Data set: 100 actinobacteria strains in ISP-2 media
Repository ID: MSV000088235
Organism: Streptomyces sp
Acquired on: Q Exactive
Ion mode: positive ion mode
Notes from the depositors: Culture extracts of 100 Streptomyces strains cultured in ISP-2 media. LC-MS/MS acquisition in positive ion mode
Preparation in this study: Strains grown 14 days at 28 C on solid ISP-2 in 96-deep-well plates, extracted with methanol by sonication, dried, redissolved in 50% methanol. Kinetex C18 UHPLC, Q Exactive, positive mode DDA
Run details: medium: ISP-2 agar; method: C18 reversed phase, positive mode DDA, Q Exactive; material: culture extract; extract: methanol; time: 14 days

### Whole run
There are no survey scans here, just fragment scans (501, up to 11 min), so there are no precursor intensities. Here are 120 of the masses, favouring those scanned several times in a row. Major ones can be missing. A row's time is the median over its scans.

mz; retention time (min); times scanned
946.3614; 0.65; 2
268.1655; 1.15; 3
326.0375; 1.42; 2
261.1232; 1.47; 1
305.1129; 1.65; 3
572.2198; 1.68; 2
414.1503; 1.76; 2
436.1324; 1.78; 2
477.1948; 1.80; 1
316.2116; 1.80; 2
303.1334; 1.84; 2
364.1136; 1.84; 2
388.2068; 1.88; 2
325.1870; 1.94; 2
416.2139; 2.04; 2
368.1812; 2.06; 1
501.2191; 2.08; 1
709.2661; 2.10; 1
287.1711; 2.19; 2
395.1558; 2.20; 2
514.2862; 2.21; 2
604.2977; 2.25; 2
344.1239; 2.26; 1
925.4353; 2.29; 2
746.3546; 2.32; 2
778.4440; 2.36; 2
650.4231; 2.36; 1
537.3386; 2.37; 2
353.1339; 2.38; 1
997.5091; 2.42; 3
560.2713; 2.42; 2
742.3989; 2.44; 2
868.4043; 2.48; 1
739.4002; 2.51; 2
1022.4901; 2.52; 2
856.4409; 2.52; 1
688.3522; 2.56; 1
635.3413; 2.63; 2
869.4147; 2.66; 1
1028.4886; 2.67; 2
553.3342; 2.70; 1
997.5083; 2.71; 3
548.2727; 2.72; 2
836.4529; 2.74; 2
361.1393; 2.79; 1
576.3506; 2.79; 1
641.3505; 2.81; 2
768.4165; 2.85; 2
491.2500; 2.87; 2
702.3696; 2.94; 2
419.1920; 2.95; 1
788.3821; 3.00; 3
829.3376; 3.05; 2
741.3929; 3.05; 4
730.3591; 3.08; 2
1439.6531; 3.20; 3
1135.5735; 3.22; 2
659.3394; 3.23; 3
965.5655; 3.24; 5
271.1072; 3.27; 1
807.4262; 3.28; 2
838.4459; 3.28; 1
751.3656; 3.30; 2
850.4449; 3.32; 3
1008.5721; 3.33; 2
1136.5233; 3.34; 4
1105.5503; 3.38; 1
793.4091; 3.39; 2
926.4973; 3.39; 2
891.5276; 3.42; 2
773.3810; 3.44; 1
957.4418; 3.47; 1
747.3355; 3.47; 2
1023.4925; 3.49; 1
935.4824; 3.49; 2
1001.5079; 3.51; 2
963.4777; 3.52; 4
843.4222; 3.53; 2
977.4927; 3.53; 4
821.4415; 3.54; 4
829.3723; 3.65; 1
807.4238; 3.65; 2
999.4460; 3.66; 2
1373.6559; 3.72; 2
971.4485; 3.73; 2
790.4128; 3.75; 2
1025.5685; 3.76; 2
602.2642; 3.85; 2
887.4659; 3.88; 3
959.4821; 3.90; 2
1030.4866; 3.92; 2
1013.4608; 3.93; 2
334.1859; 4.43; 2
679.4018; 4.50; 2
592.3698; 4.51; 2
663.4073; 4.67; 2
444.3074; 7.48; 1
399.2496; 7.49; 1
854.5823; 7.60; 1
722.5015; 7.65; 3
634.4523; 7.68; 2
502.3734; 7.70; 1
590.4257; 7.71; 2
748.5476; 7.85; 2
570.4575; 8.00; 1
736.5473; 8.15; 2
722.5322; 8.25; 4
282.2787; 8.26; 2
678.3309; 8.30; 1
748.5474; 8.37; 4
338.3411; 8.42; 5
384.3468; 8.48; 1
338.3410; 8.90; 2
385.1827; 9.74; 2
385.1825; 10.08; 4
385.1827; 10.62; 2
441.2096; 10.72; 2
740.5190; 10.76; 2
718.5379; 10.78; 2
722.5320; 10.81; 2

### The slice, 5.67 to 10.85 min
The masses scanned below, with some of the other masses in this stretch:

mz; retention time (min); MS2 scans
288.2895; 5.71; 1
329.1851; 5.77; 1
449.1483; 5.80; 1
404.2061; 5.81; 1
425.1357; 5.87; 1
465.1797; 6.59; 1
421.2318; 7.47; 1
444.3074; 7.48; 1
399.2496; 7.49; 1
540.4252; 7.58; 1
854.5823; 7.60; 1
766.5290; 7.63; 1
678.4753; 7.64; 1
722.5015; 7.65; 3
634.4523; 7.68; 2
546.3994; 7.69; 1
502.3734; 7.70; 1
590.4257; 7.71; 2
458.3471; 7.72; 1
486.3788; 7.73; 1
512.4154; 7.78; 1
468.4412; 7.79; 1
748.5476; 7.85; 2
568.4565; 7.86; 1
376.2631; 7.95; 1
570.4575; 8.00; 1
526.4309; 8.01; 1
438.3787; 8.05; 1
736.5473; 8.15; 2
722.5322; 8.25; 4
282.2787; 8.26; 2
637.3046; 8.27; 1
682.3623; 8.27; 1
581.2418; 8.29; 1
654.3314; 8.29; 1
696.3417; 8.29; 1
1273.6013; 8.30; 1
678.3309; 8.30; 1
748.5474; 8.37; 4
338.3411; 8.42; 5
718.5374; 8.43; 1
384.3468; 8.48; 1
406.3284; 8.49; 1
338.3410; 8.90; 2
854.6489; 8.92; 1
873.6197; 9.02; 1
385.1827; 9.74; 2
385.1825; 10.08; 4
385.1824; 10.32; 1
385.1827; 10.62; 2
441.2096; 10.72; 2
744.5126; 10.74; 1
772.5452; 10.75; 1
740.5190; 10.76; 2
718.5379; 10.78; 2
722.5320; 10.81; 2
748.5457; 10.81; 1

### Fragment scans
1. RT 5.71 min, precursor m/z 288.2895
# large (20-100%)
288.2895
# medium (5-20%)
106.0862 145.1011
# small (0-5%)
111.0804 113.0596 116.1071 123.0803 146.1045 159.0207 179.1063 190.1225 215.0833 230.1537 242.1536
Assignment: Ion formula C17H38NO2+; adduct and structure open.

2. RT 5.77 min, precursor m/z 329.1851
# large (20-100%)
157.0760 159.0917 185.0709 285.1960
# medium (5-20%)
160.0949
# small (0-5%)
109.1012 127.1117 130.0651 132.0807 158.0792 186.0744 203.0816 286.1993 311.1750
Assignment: C19H25N2O3+; most likely C19H24N2O3 as [M+H]+. No structure assigned.
Assigned peaks: 311.1750 = C19H23N2O2+ (H2O lost) | 285.1960 = C18H25N2O+ (CO2 lost) | 185.0709 = C11H9N2O+ (C8H16O2 lost) | 159.0917 = C10H11N2+ (C9H14O3 lost) | 157.0760 = C10H9N2+ (C9H16O3 lost)

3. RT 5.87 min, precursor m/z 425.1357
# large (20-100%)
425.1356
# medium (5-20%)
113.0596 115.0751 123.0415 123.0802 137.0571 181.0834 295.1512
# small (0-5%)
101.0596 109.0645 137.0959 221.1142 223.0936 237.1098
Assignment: Best ion formula, uncertain: C22H26KO6+. This ion alone may not settle the call.

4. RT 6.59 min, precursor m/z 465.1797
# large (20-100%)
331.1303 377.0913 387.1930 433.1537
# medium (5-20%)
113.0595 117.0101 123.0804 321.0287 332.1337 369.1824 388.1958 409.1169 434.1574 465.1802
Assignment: Mass differences fit CH4O to 433.1537. No formula scored well. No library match.

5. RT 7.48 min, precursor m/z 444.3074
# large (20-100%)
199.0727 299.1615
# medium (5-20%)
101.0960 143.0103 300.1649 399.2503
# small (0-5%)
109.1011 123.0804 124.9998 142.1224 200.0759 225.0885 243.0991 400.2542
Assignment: C20H47NO7P+; most likely C20H43O7P as [M+NH4]+. No structure assigned.
Assigned peaks: 399.2503 = C18H40O7P+ (C2H7N lost) | 299.1615 = C12H28O6P+ (C8H19NO lost) | 199.0727 = C6H16O5P+ | 143.0103 = C2H8O5P+ | 101.0960 = C6H13O+
Candidates for C20H43O7P [M+NH4]+, with the chance of each: CCCCCCOCCOP(=O)(OCCOCCCC)OCCOCCCC (in silico), p=0.10 | not listed, p=0.90

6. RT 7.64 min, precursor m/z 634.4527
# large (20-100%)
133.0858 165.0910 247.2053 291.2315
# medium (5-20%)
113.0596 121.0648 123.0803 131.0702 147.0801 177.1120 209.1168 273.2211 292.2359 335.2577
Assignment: [M+NH4]+ of C33H60O10; best candidate, uncertain: Nonoxynol-9, CCCCCCCCCc1ccc(OCCOCCOCCOCCOCCOCCOCCOCCOCCO)cc1. Likely class: Phenol ethers.
Assigned peaks: 335.2577 = C21H35O3+ | 291.2315 = C19H31O2+ | 273.2211 = C19H29O+ | 247.2053 = C17H27O+ | 209.1168 = C12H17O3+ | 177.1120 = C8H17O4+ | 165.0910 = C10H13O2+ | 147.0801 = C10H11O+ | 133.0858 = C6H13O3+ | 131.0702 = C6H11O3+ | 123.0803 = C8H11O+ | 121.0648 = C8H9O+ | 113.0596 = C6H9O2+
Candidates for C33H60O10 [M+NH4]+, with the chance of each: Nonoxynol-9, CCCCCCCCCc1ccc(OCCOCCOCCOCCOCCOCCOCCOCCOCCO)cc1, p=0.64 | CCC(C)CC(C)(CC)c1ccc(OCCOCCOCCOCCOCCOCCOCCOCCOCCO)cc1, p=0.06 | CCC(C)CCC(CC)c1ccc(OCCOCCOCCOCCOCCOCCOCCOCCOCCO)cc1, p=0.05 | CCCCCCC(C)(C)c1ccc(OCCOCCOCCOCCOCCOCCOCCOCCOCCO)cc1, p=0.04 | not listed, p=0.21

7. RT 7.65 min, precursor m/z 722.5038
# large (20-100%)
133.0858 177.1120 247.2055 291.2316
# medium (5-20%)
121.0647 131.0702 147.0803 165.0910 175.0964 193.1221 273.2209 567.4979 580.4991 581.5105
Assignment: Tentatively CCCCCCCCCc1ccc(OCCOCCOCCOCCOCCOCCOCCOCCOCCOCCOCCO)cc1 or a related isomer (C37H68O12, [M+NH4]+). Likely class: Phenol ethers.
Assigned peaks: 567.4979 = C35H67O5+ (C2H5NO7 lost) | 291.2316 = C19H31O2+ | 273.2209 = C19H29O+ | 247.2055 = C17H27O+ | 193.1221 = C12H17O2+ | 177.1120 = C8H17O4+ | 175.0964 = C8H15O4+ | 165.0910 = C10H13O2+ | 147.0803 = C10H11O+ | 133.0858 = C6H13O3+ | 131.0702 = C6H11O3+ | 121.0647 = C8H9O+
Candidates for C37H68O12 [M+NH4]+, with the chance of each: CCCCCCCCCc1ccc(OCCOCCOCCOCCOCCOCCOCCOCCOCCOCCOCCO)cc1, p=0.39 | CCCCCCC(C)(C)c1ccc(OCCOCCOCCOCCOCCOCCOCCOCCOCCOCCOCCO)cc1, p=0.05 | CCC(C)CCC(CC)c1ccc(OCCOCCOCCOCCOCCOCCOCCOCCOCCOCCOCCO)cc1, p=0.05 | CCCCCC(C)(CC)c1ccc(OCCOCCOCCOCCOCCOCCOCCOCCOCCOCCOCCO)cc1, p=0.04 | not listed, p=0.47

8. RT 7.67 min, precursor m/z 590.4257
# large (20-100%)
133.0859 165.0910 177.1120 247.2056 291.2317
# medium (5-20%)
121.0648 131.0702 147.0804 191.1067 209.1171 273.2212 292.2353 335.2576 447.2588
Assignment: Tentatively CCCCCCCCCc1ccc(OCCOCCOCCOCCOCCOCCOCCOCCO)cc1 or a related isomer (C31H56O9, [M+NH4]+).
Assigned peaks: 447.2588 = C22H39O9+ (C9H21N lost) | 291.2317 = C19H31O2+ | 273.2212 = C19H29O+ | 247.2056 = C17H27O+ | 209.1171 = C12H17O3+ | 191.1067 = C12H15O2+ | 165.0910 = C10H13O2+ | 147.0804 = C10H11O+ | 131.0702 = C6H11O3+ | 121.0648 = C8H9O+
Candidates for C31H56O9 [M+NH4]+, with the chance of each: CCCCCCCCCc1ccc(OCCOCCOCCOCCOCCOCCOCCOCCO)cc1, p=0.32 | CCCCCCC(C)(C)c1ccc(OCCOCCOCCOCCOCCOCCOCCOCCO)cc1, p=0.06 | CCC(C)CCC(CC)c1ccc(OCCOCCOCCOCCOCCOCCOCCOCCO)cc1, p=0.04 | CCCCC(CCCC)c1ccc(OCCOCCOCCOCCOCCOCCOCCOCCO)cc1, p=0.04 | CCCCCC(C)(CC)c1ccc(OCCOCCOCCOCCOCCOCCOCCOCCO)cc1, p=0.03 | not listed, p=0.51

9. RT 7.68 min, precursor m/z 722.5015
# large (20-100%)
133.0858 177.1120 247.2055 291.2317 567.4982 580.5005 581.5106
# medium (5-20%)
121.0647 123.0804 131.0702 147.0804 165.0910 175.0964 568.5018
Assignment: Tentatively CCCCCCCCCc1ccc(OCCOCCOCCOCCOCCOCCOCCOCCOCCOCCOCCO)cc1 or a related isomer (C37H68O12, [M+NH4]+).
Assigned peaks: 567.4982 = C35H67O5+ (C2H5NO7 lost) | 291.2317 = C19H31O2+ | 247.2055 = C17H27O+ | 177.1120 = C8H17O4+ | 175.0964 = C8H15O4+ | 165.0910 = C10H13O2+ | 147.0804 = C10H11O+ | 133.0858 = C6H13O3+ | 131.0702 = C6H11O3+ | 123.0804 = C8H11O+ | 121.0647 = C8H9O+
Candidates for C37H68O12 [M+NH4]+, with the chance of each: CCCCCCCCCc1ccc(OCCOCCOCCOCCOCCOCCOCCOCCOCCOCCOCCO)cc1, p=0.39 | CCCCCCC(C)(C)c1ccc(OCCOCCOCCOCCOCCOCCOCCOCCOCCOCCOCCO)cc1, p=0.05 | CCC(C)CCC(CC)c1ccc(OCCOCCOCCOCCOCCOCCOCCOCCOCCOCCOCCO)cc1, p=0.05 | CCCCCC(C)(CC)c1ccc(OCCOCCOCCOCCOCCOCCOCCOCCOCCOCCOCCO)cc1, p=0.04 | not listed, p=0.47

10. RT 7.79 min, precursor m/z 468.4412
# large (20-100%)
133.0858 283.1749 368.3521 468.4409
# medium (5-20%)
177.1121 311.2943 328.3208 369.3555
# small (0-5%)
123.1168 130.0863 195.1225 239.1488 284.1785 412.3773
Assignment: C29H58NO3+; most likely C29H57NO3 as [M+H]+. No structure assigned.
Assigned peaks: 468.4409 = C29H58NO3+ precursor | 368.3521 = C23H46NO2+ (C6H12O lost) | 328.3208 = C20H42NO2+ (C9H16O lost) | 311.2943 = C20H39O2+ (C9H19NO lost)
Candidates for C29H57NO3 [M+H]+, with the chance of each: CCCCCCCCCCCCCCCCCC(=O)OCCN1C(C)(C)CC(O)CC1(C)C, p=0.47 | not listed, p=0.53

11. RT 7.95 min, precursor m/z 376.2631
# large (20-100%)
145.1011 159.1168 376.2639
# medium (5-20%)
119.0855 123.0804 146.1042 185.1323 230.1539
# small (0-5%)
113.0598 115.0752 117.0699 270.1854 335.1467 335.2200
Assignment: Best ion formula, uncertain: C26H34NO+. A better scan would help confirm this.
Assigned peaks: 376.2639 = C26H34NO+ precursor | 230.1539 = C15H20NO+ (C11H14 lost) | 185.1323 = C14H17+ (C12H17NO lost) | 159.1168 = C12H15+ | 145.1011 = C11H13+ | 123.0804 = C8H11O+ | 119.0855 = C9H11+

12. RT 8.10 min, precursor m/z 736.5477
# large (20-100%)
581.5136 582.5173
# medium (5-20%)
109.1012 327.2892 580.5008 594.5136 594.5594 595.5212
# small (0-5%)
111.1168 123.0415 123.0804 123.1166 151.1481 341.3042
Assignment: Best ion formula, uncertain: C39H79NO9P+.
Assigned peaks: 595.5212 = C37H72O3P+ (C2H7NO6 lost) | 581.5136 = C36H69O5+ (C3H10NO4P lost) | 327.2892 = C20H39O3+ | 109.1012 = C8H13+

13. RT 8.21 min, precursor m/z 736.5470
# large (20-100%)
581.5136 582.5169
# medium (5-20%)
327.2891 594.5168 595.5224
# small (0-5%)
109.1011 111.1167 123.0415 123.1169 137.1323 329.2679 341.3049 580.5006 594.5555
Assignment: Best ion formula, uncertain: C39H79NO9P+.
Assigned peaks: 595.5224 = C37H72O3P+ (C2H7NO6 lost) | 581.5136 = C36H69O5+ (C3H10NO4P lost) | 327.2891 = C20H39O3+ | 109.1011 = C8H13+

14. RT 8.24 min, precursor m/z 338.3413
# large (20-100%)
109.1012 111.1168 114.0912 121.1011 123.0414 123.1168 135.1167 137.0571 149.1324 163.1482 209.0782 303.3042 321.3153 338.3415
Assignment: Tentatively the lipid FA 22:1 amide (C22H43NO, [M+H]+).
Assigned peaks: 338.3415 = C22H44NO+ precursor | 321.3153 = C22H41O+ (NH3 lost) | 303.3042 = C22H39+ (H2O + NH3 lost) | 163.1482 = C12H19+ | 149.1324 = C11H17+ | 135.1167 = C10H15+ | 123.1168 = C9H15+ | 121.1011 = C9H13+ | 114.0912 = C6H12NO+ | 111.1168 = C8H15+ | 109.1012 = C8H13+

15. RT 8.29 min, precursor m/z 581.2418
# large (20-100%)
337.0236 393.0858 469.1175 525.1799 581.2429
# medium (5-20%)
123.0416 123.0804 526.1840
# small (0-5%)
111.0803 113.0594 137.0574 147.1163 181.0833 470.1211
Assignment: Mass differences fit C4H8 to 525.1799. Formula candidates: C23H42NaO15+, score 0.21. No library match.

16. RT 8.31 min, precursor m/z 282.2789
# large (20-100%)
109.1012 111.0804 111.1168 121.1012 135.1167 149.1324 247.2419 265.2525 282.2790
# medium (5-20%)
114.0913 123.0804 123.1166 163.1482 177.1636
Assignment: Tentatively the lipid FA 18:1 amide (C18H35NO, [M+H]+).
Assigned peaks: 282.2790 = C18H36NO+ precursor | 265.2525 = C18H33O+ (NH3 lost) | 247.2419 = C18H31+ (H2O + NH3 lost) | 149.1324 = C11H17+ | 135.1167 = C10H15+ | 123.1166 = C9H15+ (C9H21NO lost) | 123.0804 = C8H11O+ | 121.1012 = C9H13+ | 114.0913 = C6H12NO+ (C12H24 lost) | 111.1168 = C8H15+ (C10H21NO lost) | 111.0804 = C7H11O+ (C11H25N lost) | 109.1012 = C8H13+ (C10H23NO lost)

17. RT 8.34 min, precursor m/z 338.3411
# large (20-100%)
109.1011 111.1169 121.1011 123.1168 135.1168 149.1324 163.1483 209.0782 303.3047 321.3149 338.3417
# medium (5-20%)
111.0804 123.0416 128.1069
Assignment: Tentatively the lipid FA 22:1 amide (C22H43NO, [M+H]+).
Assigned peaks: 338.3417 = C22H44NO+ precursor | 321.3149 = C22H41O+ (NH3 lost) | 303.3047 = C22H39+ (H2O + NH3 lost) | 163.1483 = C12H19+ | 149.1324 = C11H17+ | 135.1168 = C10H15+ | 128.1069 = C7H14NO+ | 123.1168 = C9H15+ | 121.1011 = C9H13+ | 111.1169 = C8H15+ | 111.0804 = C7H11O+ | 109.1011 = C8H13+

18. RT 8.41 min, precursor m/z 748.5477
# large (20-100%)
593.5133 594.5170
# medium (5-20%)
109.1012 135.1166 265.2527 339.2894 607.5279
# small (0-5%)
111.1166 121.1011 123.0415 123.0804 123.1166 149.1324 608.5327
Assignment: Best ion formula, uncertain: C40H79NO9P+.
Assigned peaks: 607.5279 = C38H71O5+ (C2H8NO4P lost) | 593.5133 = C37H69O5+ (C3H10NO4P lost) | 339.2894 = C21H39O3+ | 265.2527 = C18H33O+ | 135.1166 = C10H15+ | 109.1012 = C8H13+

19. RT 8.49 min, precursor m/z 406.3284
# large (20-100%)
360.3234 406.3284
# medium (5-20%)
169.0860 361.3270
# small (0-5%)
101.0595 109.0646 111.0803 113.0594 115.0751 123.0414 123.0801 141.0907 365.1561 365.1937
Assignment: C23H45NNaO3+; most likely C23H45NO3 as [M+Na]+. No structure assigned. This ion alone may not settle the call.
Assigned peaks: 406.3284 = C23H45NNaO3+ precursor | 360.3234 = C22H43NNaO+ (CH2O2 lost) | 169.0860 = C9H13O3+ | 123.0801 = C8H11O+ | 123.0414 = C5H8NaO2+ | 115.0751 = C6H11O2+

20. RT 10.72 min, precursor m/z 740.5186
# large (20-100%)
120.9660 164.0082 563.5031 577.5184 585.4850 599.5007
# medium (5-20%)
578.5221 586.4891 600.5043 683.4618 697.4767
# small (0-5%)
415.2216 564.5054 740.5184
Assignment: C39H76NNaO8P+; most likely C39H76NO8P as [M+Na]+. No structure assigned. Likely class: Glycerophospholipids.
Assigned peaks: 740.5184 = C39H76NNaO8P+ precursor | 697.4767 = C37H71NaO8P+ (C2H5N lost) | 683.4618 = C36H69NaO8P+ (C3H7N lost) | 599.5007 = C37H68NaO4+ (C2H8NO4P lost) | 415.2216 = C19H37NaO6P+ | 164.0082 = C2H8NNaO4P+

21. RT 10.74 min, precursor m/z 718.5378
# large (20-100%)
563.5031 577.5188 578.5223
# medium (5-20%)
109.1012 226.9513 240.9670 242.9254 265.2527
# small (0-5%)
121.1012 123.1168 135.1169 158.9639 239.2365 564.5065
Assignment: Appears at about the same time as scan 20, and the two masses fit one molecule, C39H76NO8P, as [M+Na]+ there and [M+H]+ here. Lipid: PE 34:1 (C39H76NO8P, [M+H]+).
Assigned peaks: 577.5188 = C37H69O4+ (C2H8NO4P lost) | 563.5031 = C36H67O4+ (C3H10NO4P lost) | 265.2527 = C18H33O+ | 239.2365 = C16H31O+ | 123.1168 = C9H15+ | 109.1012 = C8H13+

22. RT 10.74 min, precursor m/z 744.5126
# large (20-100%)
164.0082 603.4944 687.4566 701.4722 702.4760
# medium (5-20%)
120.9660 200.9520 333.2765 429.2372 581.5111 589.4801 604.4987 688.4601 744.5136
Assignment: Tentatively the lipid PE 33:0;O (C38H76NO9P, [M+Na]+).
Assigned peaks: 744.5136 = C38H76NNaO9P+ precursor | 701.4722 = C36H71NaO9P+ (C2H5N lost) | 687.4566 = C35H69NaO9P+ (C3H7N lost) | 603.4944 = C36H68NaO5+ (C2H8NO4P lost) | 429.2372 = C20H39NaO6P+ | 333.2765 = C20H38NaO2+ | 164.0082 = C2H8NNaO4P+

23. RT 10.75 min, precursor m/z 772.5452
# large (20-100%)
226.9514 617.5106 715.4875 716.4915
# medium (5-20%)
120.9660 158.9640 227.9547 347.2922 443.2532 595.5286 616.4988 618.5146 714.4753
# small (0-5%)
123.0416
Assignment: Best ion formula, uncertain: C40H80NNaO9P+.
Assigned peaks: 715.4875 = C37H73NaO9P+ (C3H7N lost) | 443.2532 = C21H41NaO6P+ | 347.2922 = C21H40NaO2+ | 123.0416 = C5H8NaO2+

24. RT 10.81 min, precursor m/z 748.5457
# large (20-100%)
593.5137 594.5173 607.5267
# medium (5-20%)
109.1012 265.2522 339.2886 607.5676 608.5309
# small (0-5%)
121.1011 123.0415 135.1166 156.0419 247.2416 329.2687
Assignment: Best ion formula, uncertain: C40H79NO9P+.
Assigned peaks: 607.5676 = C39H75O4+ (CH4NO5P lost) | 607.5267 = C38H71O5+ (C2H8NO4P lost) | 593.5137 = C37H69O5+ (C3H10NO4P lost) | 339.2886 = C21H39O3+ | 265.2522 = C18H33O+ | 109.1012 = C8H13+

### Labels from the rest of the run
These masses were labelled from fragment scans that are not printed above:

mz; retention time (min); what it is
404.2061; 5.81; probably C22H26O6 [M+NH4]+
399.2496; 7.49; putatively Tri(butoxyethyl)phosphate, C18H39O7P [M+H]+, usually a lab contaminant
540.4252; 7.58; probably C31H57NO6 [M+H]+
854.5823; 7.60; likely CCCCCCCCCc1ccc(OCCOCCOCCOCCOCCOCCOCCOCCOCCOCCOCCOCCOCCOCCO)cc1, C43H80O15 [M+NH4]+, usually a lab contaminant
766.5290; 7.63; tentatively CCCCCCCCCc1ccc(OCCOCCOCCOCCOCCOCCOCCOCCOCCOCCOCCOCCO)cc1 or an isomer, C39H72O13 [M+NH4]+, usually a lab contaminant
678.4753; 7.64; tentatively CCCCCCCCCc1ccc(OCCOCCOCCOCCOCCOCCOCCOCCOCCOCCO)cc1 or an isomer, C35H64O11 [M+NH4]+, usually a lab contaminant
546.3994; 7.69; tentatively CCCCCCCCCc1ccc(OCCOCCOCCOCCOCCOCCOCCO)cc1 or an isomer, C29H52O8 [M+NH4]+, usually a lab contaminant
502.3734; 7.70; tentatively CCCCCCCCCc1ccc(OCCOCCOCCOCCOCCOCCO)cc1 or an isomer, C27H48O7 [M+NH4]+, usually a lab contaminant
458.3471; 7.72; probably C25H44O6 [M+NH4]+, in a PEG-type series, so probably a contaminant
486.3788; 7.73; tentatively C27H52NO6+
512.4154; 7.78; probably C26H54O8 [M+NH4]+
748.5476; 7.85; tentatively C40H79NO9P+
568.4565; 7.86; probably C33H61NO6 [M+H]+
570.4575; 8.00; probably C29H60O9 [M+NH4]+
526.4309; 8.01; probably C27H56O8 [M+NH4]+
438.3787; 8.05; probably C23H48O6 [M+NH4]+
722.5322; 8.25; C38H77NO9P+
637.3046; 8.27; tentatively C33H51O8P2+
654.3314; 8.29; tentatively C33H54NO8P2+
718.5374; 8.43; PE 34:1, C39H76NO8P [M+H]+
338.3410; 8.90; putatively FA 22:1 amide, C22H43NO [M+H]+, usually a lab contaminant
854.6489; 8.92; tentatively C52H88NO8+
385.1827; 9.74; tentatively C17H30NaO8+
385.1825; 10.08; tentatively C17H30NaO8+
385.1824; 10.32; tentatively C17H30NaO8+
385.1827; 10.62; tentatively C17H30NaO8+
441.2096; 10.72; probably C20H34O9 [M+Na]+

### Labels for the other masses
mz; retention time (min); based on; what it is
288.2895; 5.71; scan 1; probably C17H38NO2+
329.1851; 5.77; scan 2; probably C19H24N2O3 [M+H]+
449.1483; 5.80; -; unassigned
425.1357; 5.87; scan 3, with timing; probably [M+K]+ of the molecule that gives 404.2061 (C22H26O6)
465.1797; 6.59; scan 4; unassigned
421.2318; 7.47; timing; probably [M+Na]+ of the molecule that gives 399.2496 (putatively Tri(butoxyethyl)phosphate), usually a lab contaminant
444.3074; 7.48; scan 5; probably C20H43O7P [M+NH4]+
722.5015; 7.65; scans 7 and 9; tentatively CCCCCCCCCc1ccc(OCCOCCOCCOCCOCCOCCOCCOCCOCCOCCOCCO)cc1 or an isomer, C37H68O12 [M+NH4]+, usually a lab contaminant
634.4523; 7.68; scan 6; tentatively Nonoxynol-9, C33H60O10 [M+NH4]+, usually a lab contaminant
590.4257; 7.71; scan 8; tentatively CCCCCCCCCc1ccc(OCCOCCOCCOCCOCCOCCOCCOCCO)cc1 or an isomer, C31H56O9 [M+NH4]+, usually a lab contaminant
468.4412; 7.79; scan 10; probably C29H57NO3 [M+H]+
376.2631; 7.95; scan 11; tentatively C26H34NO+
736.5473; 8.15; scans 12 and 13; tentatively C39H79NO9P+
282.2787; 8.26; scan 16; tentatively FA 18:1 amide, C18H35NO [M+H]+, usually a lab contaminant
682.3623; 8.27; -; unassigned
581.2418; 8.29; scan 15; unassigned
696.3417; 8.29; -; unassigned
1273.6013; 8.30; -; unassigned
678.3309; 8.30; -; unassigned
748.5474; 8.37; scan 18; tentatively C40H79NO9P+
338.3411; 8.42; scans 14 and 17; tentatively FA 22:1 amide, C22H43NO [M+H]+, usually a lab contaminant
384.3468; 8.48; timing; probably [M+H]+ of the molecule that gives 406.3284 (C23H45NO3)
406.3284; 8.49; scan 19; probably C23H45NO3 [M+Na]+
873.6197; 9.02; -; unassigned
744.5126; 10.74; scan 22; tentatively PE 33:0;O, C38H76NO9P [M+Na]+
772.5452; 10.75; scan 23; tentatively C40H80NNaO9P+
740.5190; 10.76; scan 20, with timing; probably [M+Na]+ of the molecule that gives 718.5379 (PE 34:1)
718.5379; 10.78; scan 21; PE 34:1, C39H76NO8P [M+H]+
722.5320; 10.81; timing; probably [M+H]+ of the molecule that gives 744.5126 (tentatively PE 33:0;O)
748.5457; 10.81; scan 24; tentatively C40H79NO9P+

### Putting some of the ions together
- At 5.81 min, 2 masses probably come from one molecule, C22H26O6: 404.2061 [M+NH4]+ and 425.1357 [M+K]+.
- At 7.49 min, 2 masses probably come from one molecule, putatively Tri(butoxyethyl)phosphate (C18H39O7P), usually a lab contaminant: 399.2496 [M+H]+ and 421.2318 [M+Na]+.
- At 8.49 min, 2 masses probably come from one molecule, C23H45NO3: 406.3284 [M+Na]+ and 384.3468 [M+H]+.
- At 10.74 min, 2 masses probably come from one molecule, tentatively PE 33:0;O (C38H76NO9P): 744.5126 [M+Na]+ and 722.5320 [M+H]+.
- At 10.78 min, 2 masses probably come from one molecule, PE 34:1 (C39H76NO8P): 718.5379 [M+H]+ and 740.5190 [M+Na]+.